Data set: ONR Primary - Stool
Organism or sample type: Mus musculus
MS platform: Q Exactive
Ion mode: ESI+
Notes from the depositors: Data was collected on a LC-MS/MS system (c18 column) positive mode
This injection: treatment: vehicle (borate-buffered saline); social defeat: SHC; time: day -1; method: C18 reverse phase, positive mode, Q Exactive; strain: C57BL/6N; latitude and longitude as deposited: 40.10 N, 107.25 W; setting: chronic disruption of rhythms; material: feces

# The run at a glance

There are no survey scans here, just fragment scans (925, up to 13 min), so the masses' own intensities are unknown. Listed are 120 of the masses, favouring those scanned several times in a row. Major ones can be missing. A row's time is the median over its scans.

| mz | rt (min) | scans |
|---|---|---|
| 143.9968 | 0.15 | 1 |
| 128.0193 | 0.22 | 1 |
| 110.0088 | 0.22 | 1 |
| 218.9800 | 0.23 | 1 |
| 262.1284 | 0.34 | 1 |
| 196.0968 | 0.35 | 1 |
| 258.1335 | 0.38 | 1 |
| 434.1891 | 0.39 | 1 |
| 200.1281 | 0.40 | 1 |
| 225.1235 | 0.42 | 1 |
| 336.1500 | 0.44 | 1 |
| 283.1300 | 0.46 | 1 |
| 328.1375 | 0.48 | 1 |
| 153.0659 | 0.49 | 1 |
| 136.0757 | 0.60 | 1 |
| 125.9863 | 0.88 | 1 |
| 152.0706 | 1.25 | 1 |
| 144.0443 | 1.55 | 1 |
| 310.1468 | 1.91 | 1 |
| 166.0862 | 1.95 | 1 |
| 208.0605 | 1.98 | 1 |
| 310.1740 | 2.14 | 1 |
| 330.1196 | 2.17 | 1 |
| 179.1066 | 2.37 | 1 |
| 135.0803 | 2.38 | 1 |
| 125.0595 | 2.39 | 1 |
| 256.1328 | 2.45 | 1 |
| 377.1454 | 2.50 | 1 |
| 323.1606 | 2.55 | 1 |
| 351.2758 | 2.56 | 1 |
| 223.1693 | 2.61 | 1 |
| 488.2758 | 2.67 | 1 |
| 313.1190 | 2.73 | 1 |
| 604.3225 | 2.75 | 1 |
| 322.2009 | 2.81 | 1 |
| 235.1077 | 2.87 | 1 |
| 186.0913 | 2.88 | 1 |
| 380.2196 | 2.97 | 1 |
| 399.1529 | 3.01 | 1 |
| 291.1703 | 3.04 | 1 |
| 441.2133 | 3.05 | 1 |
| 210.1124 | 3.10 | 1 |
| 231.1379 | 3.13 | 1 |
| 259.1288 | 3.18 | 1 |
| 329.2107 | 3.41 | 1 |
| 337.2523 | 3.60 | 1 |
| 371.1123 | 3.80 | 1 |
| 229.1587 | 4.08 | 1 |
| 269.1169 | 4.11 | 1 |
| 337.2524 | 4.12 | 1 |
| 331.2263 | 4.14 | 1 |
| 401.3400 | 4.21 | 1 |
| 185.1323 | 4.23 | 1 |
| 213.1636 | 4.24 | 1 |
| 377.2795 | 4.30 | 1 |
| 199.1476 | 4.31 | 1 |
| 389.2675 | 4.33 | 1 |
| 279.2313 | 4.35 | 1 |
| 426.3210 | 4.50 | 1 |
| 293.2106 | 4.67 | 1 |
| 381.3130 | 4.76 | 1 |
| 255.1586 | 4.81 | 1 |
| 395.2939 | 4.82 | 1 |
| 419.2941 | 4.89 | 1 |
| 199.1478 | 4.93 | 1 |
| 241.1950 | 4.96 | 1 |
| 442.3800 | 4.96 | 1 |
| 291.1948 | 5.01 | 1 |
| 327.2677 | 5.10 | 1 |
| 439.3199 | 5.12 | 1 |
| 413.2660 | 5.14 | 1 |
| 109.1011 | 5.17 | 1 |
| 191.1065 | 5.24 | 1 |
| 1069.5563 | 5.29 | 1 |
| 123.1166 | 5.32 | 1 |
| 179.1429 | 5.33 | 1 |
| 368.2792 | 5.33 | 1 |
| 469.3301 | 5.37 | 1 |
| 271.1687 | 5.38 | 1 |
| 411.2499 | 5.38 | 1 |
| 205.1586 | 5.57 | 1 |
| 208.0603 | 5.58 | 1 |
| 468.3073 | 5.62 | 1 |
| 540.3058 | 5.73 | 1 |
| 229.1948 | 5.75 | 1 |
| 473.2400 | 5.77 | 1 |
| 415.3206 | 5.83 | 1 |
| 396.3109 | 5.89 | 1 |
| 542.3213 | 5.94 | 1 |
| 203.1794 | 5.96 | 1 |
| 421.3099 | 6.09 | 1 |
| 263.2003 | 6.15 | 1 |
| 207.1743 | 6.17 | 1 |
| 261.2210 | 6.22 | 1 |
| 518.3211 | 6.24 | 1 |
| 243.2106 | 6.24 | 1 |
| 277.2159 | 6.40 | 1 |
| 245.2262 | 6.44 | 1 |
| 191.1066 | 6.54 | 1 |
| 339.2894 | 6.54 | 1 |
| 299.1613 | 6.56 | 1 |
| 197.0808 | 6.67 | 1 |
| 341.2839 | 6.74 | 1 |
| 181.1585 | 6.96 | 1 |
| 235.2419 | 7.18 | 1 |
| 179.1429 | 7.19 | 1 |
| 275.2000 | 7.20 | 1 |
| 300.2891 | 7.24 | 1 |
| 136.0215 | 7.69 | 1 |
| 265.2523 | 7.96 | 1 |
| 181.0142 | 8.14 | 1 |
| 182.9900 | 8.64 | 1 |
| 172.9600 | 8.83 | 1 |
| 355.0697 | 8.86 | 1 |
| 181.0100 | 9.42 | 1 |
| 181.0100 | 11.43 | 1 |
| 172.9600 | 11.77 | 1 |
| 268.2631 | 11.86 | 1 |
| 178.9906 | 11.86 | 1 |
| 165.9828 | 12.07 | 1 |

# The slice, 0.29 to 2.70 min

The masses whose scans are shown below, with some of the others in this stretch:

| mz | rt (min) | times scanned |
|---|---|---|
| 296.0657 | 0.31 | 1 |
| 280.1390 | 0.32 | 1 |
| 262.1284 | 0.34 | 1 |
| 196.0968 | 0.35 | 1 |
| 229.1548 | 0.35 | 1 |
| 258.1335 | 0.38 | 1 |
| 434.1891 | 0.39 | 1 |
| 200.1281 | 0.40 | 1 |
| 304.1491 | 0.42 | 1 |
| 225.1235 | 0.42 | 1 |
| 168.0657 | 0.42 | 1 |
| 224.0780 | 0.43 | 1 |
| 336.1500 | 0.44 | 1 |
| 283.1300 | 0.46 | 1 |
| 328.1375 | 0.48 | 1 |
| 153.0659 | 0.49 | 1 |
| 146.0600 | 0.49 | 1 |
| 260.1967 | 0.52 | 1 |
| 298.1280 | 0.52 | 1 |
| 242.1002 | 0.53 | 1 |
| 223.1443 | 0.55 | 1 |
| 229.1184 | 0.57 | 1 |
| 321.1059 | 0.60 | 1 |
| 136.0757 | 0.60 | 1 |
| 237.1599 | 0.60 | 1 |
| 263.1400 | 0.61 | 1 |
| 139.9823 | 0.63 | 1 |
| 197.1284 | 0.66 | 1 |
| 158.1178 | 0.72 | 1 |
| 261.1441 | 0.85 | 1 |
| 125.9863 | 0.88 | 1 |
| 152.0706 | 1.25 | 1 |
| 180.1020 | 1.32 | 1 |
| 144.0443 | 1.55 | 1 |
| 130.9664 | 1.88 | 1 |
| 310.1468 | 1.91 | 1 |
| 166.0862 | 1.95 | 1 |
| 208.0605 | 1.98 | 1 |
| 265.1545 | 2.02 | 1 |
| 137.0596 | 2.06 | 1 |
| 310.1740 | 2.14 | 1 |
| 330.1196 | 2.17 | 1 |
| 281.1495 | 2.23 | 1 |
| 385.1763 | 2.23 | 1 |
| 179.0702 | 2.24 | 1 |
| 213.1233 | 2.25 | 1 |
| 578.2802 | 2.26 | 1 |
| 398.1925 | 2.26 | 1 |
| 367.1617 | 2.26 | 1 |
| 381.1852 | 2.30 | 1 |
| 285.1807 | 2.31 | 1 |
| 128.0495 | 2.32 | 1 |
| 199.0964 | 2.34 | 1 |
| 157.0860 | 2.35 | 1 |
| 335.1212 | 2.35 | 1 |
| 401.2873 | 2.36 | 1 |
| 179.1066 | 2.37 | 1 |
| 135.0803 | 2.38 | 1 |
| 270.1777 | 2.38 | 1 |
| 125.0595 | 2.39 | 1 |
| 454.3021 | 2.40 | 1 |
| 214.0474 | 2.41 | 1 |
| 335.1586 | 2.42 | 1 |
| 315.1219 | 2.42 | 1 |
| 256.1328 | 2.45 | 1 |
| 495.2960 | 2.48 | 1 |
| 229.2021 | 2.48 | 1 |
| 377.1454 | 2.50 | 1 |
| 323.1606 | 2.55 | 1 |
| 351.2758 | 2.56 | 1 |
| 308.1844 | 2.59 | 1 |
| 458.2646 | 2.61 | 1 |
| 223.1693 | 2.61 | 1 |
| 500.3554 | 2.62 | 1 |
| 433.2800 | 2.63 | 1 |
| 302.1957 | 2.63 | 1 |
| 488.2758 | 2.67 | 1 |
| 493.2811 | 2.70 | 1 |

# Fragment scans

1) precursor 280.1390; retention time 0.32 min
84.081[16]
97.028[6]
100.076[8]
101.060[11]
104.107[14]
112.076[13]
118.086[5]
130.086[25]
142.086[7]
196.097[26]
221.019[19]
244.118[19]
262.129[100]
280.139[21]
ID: Likely formula C11H21NO7 ([M+H]+, ion C11H22NO7+).
Peak assignments:
  84.081 C5H10N+
  97.028 C5H5O2+
  100.076 C5H10NO+
  101.060 C5H9O2+
  104.107 C5H14NO+
  112.076 C6H10NO+
  118.086 C5H12NO2+
  130.086 C6H12NO2+
  142.086 C7H12NO2+
  196.097 C10H14NO3+
  244.118 C11H18NO5+ loss of 2 H2O
  262.129 C11H20NO6+ loss of H2O
  280.139 precursor
Candidates for C11H21NO7 [M+H]+, with the chance of each:
  O=C(O)CCCCNCC(=O)C(O)C(O)C(O)CO, p=17%
  O=CC(NCCCCC(=O)O)C(O)C(O)C(O)CO, p=5%
  O=C(O)CCCCNCC1(O)OC(CO)C(O)C1O (in silico), p=3%
  other, p=75%

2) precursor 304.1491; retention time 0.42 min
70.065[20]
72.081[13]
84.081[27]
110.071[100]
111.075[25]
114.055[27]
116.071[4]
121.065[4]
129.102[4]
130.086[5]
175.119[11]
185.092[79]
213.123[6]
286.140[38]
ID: Likely formula C12H21N3O6 ([M+H]+, ion C12H22N3O6+).
Peak assignments:
  70.065 C4H8N+
  72.081 C4H10N+
  84.081 C5H10N+
  110.071 C5H8N3+
  114.055 C5H8NO2+
  116.071 C5H10NO2+
  130.086 C6H12NO2+
  185.092 C8H13N2O3+
  213.123 C10H17N2O3+ loss of C2H5NO3
  286.140 C12H20N3O5+ loss of H2O
Candidates for C12H21N3O6 [M+H]+, with the chance of each:
  Nicotianamine, NC(CCNC(CCN1CCC1C(=O)O)C(=O)O)C(=O)O, p=48%
  other, p=52%

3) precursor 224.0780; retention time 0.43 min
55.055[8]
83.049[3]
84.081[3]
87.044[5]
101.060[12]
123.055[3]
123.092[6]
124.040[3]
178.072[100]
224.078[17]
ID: Likely formula C8H9N5O3 ([M+H]+, ion C8H10N5O3+).
Peak assignments:
  55.055 C4H7+
  87.044 C4H7O2+
  101.060 C5H9O2+
  178.072 C7H8N5O+ loss of CH2O2
  224.078 precursor
Candidates for C8H9N5O3 [M+H]+, with the chance of each:
  2-[(6-oxo-1,7-dihydropurin-2-yl)amino]propanoic acid, CC(Nc1nc2nc[nH]c2c(=O)[nH]1)C(=O)O, p=46%
  other, p=54%

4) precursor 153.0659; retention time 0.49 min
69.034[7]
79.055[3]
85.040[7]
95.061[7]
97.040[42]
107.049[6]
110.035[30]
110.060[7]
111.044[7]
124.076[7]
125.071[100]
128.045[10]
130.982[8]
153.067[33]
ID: The ion is C7H9N2O2+.
Peak assignments:
  69.034 C4H5O+ loss of C3H4N2O
  85.040 C3H5N2O+ loss of C4H4O
  95.061 C5H7N2+ loss of C2H2O2
  97.040 C4H5N2O+ loss of C3H4O
  110.060 C6H8NO+ loss of HNCO
  111.044 C6H7O2+ loss of CH2N2
  125.071 C6H9N2O+ loss of CO
  153.067 precursor
Candidates for C7H10N2O3 [M+H-H2O]+, with the chance of each:
  4-(2-oxo-1H-imidazol-3-yl)butanoic acid, O=C(O)CCCn1cc[nH]c1=O, p=18%
  other, p=82%

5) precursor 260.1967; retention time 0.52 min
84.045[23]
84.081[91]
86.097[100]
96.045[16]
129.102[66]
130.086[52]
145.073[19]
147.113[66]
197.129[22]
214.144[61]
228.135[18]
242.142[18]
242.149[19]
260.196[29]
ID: The ion is C12H26N3O3+. Likely class: Carboxylic acids and derivatives.
Peak assignments:
  84.045 C4H6NO+
  84.081 C5H10N+
  86.097 C5H12N+
  96.045 C5H6NO+
  129.102 C6H13N2O+
  130.086 C6H12NO2+
  147.113 C6H15N2O2+
  197.129 C10H17N2O2+
  214.144 C11H20NO3+ loss of CH6N2
  260.196 precursor

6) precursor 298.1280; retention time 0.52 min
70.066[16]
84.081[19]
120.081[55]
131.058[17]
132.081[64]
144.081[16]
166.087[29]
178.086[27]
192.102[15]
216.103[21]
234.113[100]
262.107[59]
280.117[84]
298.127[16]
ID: Level 3: related to the [M+H]+ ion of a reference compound, O=CC(NC(Cc1ccccc1)C(=O)O)C(O)C(O)C(O)CO, with -CH2O (-30.0106 Da). That gives C14H19NO6 ([M+H]+). The link is tentative.
Peak assignments:
  120.081 C8H10N+
  132.081 C9H10N+
  144.081 C10H10N+
  166.087 C9H12NO2+
  178.086 C10H12NO2+
  192.102 C11H14NO2+
  216.103 C13H14NO2+
  234.113 C13H16NO3+ loss of CH2O2 + H2O
  262.107 C14H16NO4+ loss of 2 H2O
  280.117 C14H18NO5+ loss of H2O
  298.127 precursor

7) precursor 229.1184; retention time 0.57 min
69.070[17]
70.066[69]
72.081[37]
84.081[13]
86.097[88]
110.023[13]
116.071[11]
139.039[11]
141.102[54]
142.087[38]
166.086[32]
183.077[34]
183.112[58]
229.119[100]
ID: Likely formula C10H16N2O4 ([M+H]+, ion C10H17N2O4+). Likely class: Carboxylic acids and derivatives.
Peak assignments:
  69.070 C5H9+
  70.066 C4H8N+
  72.081 C4H10N+
  84.081 C5H10N+
  86.097 C5H12N+
  110.023 C5H4NO2+
  116.071 C5H10NO2+
  139.039 C7H7O3+ loss of C3H10N2O
  141.102 C7H13N2O+ loss of C3H4O3
  142.087 C7H12NO2+ loss of C3H5NO2
  166.086 C9H12NO2+ loss of CH5NO2
  183.112 C9H15N2O2+ loss of CH2O2
  229.119 precursor

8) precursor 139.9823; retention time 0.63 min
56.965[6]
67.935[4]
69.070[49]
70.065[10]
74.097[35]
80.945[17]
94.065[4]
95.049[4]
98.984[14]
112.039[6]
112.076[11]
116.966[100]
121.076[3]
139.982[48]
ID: Not annotated.

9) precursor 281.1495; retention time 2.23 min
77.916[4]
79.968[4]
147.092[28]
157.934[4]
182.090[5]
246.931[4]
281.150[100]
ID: Tentative composition C14H21N2O4+. This scan alone may not settle the call.
Peak assignments:
  147.092 C9H11N2+
  281.150 precursor

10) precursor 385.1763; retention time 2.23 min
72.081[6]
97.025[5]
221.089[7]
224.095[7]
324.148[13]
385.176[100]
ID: Tentative composition C21H25N2O5+. This scan alone may not settle the call.
Peak assignments:
  72.081 C4H10N+
  224.095 C14H12N2O+•
  324.148 C19H20N2O3+•
  385.176 precursor

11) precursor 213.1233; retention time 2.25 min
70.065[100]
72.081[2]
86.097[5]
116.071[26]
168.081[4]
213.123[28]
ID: [M+H]+ of C10H16N2O3; a weak lead is Pro-Pro, O=C(O)C1CCCN1C(=O)C1CCCN1 or something close to it. Likely class: Carboxylic acids and derivatives.
Peak assignments:
  70.065 C4H8N+
  86.097 C5H12N+
  116.071 C5H10NO2+ loss of C5H7NO
  213.123 precursor

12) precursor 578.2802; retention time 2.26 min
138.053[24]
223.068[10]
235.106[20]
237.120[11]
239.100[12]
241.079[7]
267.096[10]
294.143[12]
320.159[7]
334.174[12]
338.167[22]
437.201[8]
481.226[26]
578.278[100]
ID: Likely formula C25H41N5O9 ([M+Na]+, ion C25H41N5NaO9+).
Peak assignments:
  138.053 C5H9NNaO2+
  235.106 C10H16N2NaO3+
  239.100 C9H16N2NaO4+
  294.143 C12H21N3NaO4+
  320.159 C14H23N3NaO4+
  334.174 C15H25N3NaO4+
  338.167 C11H24N5O7+
  437.201 C18H30N4NaO7+
  481.226 C20H34N4NaO8+ loss of C5H7NO
  578.278 precursor

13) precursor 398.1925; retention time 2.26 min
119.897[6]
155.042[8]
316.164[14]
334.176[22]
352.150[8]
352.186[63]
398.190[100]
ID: Mass differences fit C2H6O to 352.150, CH2O2 + H2O to 334.176. Formula candidates: C18H28N3O7+, score 0.23.

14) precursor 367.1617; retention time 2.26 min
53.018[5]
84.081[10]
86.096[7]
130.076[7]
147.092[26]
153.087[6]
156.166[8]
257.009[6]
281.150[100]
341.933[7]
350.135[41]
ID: Mass differences fit NH3 to 350.135. By mass alone: 147.092 C9H11N2+, 86.096 C5H12N+, 84.081 C5H10N+. Formula candidates: C16H23N4O6+, score 0.48.

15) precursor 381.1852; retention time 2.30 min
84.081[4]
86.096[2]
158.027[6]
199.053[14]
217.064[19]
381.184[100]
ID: By mass alone: 86.096 C5H12N+, 84.081 C5H10N+. Often a marker: 84.081 (lysine or pipecolate immonium); isomers are possible. Formula candidates: C19H29N2O4S+, score 0.11.

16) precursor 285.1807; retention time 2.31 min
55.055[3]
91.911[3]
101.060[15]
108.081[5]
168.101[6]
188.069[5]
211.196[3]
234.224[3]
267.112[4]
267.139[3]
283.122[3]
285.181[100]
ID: The ion is C14H25N2O4+. Likely class: Carboxylic acids and derivatives. This scan alone may not settle the call.
Peak assignments:
  55.055 C4H7+
  101.060 C5H9O2+
  108.081 C7H10N+
  168.101 C9H14NO2+
  285.181 precursor

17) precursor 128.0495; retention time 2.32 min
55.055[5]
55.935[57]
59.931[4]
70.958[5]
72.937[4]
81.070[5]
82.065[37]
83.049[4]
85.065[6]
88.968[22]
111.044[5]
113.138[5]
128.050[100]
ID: The ion is C9H6N+. This ion alone may not settle the call. Much of the strong signal is not assigned to this ion.

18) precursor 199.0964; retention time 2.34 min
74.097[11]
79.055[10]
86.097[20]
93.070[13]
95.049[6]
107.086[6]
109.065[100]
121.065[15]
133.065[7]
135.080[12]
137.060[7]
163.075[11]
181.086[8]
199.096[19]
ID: Ion C10H15O4+; neutral C10H14O4, RDBE 4; structure open.
Peak assignments:
  79.055 C6H7+
  93.070 C7H9+
  95.049 C6H7O+
  107.086 C8H11+ loss of C2H4O4
  109.065 C7H9O+ loss of C3H6O3
  121.065 C8H9O+ loss of C2H6O3
  133.065 C9H9O+
  135.080 C9H11O+ loss of CH2O2 + H2O
  137.060 C8H9O2+ loss of C2H6O2
  163.075 C10H11O2+ loss of 2 H2O
  181.086 C10H13O3+ loss of H2O
  199.096 precursor

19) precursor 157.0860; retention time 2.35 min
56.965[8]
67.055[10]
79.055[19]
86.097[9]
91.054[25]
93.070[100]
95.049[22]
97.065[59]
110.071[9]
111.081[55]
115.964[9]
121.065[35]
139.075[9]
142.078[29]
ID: The ion is C8H13O3+.
Peak assignments:
  67.055 C5H7+ loss of C3H6O3
  79.055 C6H7+ loss of C2H6O3
  91.054 C7H7+
  93.070 C7H9+ loss of CH2O2 + H2O
  95.049 C6H7O+ loss of C2H6O2
  97.065 C6H9O+ loss of C2H4O2
  111.081 C7H11O+ loss of CH2O2
  121.065 C8H9O+ loss of 2 H2O
  139.075 C8H11O2+ loss of H2O

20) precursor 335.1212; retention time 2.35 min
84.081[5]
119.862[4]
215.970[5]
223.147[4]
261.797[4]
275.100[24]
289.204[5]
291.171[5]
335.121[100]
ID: Tentative composition C14H20N2NaO6+. This ion alone may not settle the call.
Peak assignments:
  84.081 C5H10N+
  275.100 C12H16N2NaO4+ loss of C2H4O2
  335.121 precursor

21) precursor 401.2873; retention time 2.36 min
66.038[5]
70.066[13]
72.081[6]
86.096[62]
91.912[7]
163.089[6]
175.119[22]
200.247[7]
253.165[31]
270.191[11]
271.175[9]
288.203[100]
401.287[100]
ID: [M+H]+ of C18H36N6O4; a weak lead is Ile-Arg-Leu, CCC(C)C(N)C(=O)NC(CCCN=C(N)N)C(=O)NC(CC(C)C)C(=O)O or something close to it. Likely class: Polypeptides.
Peak assignments:
  70.066 C4H8N+
  72.081 C4H10N+
  86.096 C5H12N+
  175.119 C6H15N4O2+
  253.165 C12H21N4O2+
  288.203 C12H26N5O3+
  401.287 precursor

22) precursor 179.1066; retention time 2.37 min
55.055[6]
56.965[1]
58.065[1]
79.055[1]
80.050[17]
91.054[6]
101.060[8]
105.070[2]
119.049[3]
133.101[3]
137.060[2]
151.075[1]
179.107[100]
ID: The ion is C11H15O2+.
Peak assignments:
  55.055 C4H7+
  79.055 C6H7+
  91.054 C7H7+ loss of C4H8O2
  101.060 C5H9O2+ loss of C6H6
  105.070 C8H9+ loss of C3H6O2
  119.049 C8H7O+ loss of C3H8O
  133.101 C10H13+ loss of CH2O2
  137.060 C8H9O2+ loss of C3H6
  151.075 C9H11O2+ loss of C2H4
  179.107 precursor

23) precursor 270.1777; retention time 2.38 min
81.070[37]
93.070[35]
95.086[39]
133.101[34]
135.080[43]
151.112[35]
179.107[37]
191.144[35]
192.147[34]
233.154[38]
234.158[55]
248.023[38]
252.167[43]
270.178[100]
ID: Likely formula C15H24O4 ([M+H]+, ion C15H25O4+). The selected precursor is its M+1 isotope peak.

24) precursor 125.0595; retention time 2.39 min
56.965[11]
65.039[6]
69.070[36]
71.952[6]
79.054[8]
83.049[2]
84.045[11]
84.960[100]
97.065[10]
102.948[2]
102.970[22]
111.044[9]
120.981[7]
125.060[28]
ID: Tentative composition C7H9O2+. Possibly formed in the source. Much of the strong signal is not assigned to this ion.

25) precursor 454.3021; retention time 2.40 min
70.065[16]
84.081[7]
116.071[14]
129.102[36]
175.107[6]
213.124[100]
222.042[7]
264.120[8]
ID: Tentative composition C22H40N5O5+.
Peak assignments:
  70.065 C4H8N+
  84.081 C5H10N+
  116.071 C5H10NO2+
  129.102 C6H13N2O+
  175.107 C7H15N2O3+
  213.124 C10H17N2O3+
Candidates for C22H39N5O5 [M+H]+, with the chance of each:
  CCC(C)C(NC(=O)C(N)CCCCN)C(=O)N1CCCC1C(=O)N1CCCC1C(=O)O (in silico), p=6%
  CC(C)CC(NC(=O)C(N)CCCCN)C(=O)N1CCCC1C(=O)N1CCCC1C(=O)O (in silico), p=4%
  other, p=90%

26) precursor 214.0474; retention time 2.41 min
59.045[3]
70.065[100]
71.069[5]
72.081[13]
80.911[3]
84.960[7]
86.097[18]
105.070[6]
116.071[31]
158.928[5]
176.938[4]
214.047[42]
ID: Tentative composition C10H9NNaO3+. This ion alone may not settle the call.

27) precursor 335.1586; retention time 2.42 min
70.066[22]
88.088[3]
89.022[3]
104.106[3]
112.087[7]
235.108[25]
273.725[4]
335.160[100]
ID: Tentative composition C17H23N2O5+. This scan alone may not settle the call.
Peak assignments:
  70.066 C4H8N+
  104.106 C5H14NO+
  235.108 C12H15N2O3+
  335.160 precursor

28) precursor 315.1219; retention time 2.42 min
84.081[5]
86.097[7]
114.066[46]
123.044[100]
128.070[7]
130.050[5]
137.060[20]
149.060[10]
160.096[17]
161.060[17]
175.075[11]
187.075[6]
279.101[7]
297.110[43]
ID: Tentative composition C18H19O5+. This ion alone may not settle the call.
Peak assignments:
  123.044 C7H7O2+
  137.060 C8H9O2+
  149.060 C9H9O2+
  161.060 C10H9O2+
  175.075 C11H11O2+
  187.075 C12H11O2+
  279.101 C18H15O3+ loss of 2 H2O

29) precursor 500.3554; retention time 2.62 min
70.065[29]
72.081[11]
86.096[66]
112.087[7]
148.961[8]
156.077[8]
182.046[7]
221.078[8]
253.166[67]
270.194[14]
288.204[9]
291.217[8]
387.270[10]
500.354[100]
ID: Likely formula C23H45N7O5 ([M+H]+, ion C23H46N7O5+).
Peak assignments:
  70.065 C4H8N+
  72.081 C4H10N+
  86.096 C5H12N+
  112.087 C5H10N3+
  156.077 C6H10N3O2+
  221.078 C8H9N6O2+
  253.166 C12H21N4O2+
  387.270 C17H35N6O4+
  500.354 precursor

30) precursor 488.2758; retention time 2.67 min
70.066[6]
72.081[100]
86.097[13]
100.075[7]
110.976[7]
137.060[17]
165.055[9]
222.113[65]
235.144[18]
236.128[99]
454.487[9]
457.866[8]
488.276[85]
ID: The ion is C26H38N3O6+. Likely class: Phenols.
Peak assignments:
  70.066 C4H8N+
  72.081 C4H10N+
  86.097 C5H12N+
  100.075 C5H10NO+
  137.060 C8H9O2+
  165.055 C9H9O3+
  222.113 C12H16NO3+
  235.144 C13H19N2O2+
  236.128 C13H18NO3+
  488.276 precursor

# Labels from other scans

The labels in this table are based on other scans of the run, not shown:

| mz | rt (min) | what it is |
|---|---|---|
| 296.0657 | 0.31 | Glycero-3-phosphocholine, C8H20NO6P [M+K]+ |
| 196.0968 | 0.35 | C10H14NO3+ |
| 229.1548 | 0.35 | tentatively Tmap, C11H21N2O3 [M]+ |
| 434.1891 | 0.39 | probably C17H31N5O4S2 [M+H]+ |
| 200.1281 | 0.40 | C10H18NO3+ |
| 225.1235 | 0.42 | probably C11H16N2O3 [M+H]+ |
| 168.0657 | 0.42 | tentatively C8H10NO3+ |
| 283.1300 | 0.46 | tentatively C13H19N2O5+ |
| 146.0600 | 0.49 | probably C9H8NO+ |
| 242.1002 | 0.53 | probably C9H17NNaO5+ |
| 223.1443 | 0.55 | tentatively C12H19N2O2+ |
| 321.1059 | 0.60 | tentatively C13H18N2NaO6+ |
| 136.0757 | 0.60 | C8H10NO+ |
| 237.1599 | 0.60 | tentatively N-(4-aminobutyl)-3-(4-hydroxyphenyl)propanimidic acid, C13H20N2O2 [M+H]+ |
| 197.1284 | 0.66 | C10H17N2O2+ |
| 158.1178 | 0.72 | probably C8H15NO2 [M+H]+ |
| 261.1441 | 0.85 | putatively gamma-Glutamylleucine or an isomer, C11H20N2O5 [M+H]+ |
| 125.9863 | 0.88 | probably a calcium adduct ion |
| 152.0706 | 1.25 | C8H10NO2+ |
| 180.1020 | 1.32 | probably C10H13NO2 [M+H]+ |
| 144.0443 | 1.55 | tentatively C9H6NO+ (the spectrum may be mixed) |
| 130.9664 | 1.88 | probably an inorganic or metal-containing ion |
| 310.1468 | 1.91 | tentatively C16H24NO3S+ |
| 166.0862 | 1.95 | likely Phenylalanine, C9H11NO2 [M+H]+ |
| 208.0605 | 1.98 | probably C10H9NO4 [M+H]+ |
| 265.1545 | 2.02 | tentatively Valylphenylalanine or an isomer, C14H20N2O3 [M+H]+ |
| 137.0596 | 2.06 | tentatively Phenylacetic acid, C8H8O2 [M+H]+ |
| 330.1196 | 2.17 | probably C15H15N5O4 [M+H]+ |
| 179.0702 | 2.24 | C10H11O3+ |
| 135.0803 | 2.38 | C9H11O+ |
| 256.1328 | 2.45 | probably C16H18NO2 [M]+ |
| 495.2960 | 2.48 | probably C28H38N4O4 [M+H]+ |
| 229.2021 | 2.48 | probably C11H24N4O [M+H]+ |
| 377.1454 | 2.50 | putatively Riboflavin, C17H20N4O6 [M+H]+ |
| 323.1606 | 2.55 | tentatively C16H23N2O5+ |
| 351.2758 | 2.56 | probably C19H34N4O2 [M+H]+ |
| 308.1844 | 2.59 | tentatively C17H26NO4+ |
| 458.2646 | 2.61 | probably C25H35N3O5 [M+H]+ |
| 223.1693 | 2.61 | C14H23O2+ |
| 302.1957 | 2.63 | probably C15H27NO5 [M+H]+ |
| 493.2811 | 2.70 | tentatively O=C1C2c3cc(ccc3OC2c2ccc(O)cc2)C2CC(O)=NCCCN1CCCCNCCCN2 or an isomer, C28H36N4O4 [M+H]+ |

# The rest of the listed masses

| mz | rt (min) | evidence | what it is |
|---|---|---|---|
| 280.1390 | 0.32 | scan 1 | probably C11H21NO7 [M+H]+ |
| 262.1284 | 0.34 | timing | probably [M+H-H2O]+ of the molecule that gives 280.1390 (C11H21NO7) |
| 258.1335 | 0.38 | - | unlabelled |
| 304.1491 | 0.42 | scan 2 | probably C12H21N3O6 [M+H]+ |
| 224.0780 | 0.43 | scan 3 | probably C8H9N5O3 [M+H]+ |
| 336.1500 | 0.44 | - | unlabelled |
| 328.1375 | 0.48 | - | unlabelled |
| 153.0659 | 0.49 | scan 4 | C7H9N2O2+ |
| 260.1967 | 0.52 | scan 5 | C12H26N3O3+ |
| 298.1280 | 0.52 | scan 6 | probably C14H19NO6 [M+H]+ |
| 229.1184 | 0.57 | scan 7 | probably C10H16N2O4 [M+H]+ |
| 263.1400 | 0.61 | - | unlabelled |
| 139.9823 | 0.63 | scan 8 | unlabelled |
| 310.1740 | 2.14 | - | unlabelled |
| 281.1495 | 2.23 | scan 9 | tentatively C14H21N2O4+ |
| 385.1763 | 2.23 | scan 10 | tentatively C21H25N2O5+ |
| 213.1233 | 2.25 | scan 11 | tentatively Pro-Pro or an isomer, C10H16N2O3 [M+H]+ |
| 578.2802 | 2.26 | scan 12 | probably C25H41N5O9 [M+Na]+ |
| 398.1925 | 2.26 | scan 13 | unlabelled |
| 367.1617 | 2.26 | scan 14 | unlabelled |
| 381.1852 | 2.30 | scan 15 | unlabelled |
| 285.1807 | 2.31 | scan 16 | probably C14H25N2O4+ |
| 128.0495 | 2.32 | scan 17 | probably C9H6N+ (the spectrum may be mixed) |
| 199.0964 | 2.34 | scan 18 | C10H15O4+ |
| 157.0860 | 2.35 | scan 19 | C8H13O3+ |
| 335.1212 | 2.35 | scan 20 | tentatively C14H20N2NaO6+ |
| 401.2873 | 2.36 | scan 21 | tentatively Ile-Arg-Leu or an isomer, C18H36N6O4 [M+H]+ |
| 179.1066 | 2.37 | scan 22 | C11H15O2+ |
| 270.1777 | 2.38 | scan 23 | perhaps an isotope peak of C15H25O4+ |
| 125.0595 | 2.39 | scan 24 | tentatively C7H9O2+ (the spectrum may be mixed) |
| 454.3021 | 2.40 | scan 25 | tentatively C22H40N5O5+ |
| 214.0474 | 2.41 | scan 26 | tentatively C10H9NNaO3+ |
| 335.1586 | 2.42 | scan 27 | tentatively C17H23N2O5+ |
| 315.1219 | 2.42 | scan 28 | tentatively C18H19O5+ |
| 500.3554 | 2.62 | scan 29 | probably C23H45N7O5 [M+H]+ |
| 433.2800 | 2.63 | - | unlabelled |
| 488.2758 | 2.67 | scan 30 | C26H38N3O6+ |

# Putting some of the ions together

- At 0.32 min, 2 masses probably come from one molecule, C11H21NO7: 280.1390 [M+H]+ and 262.1284 [M+H-H2O]+.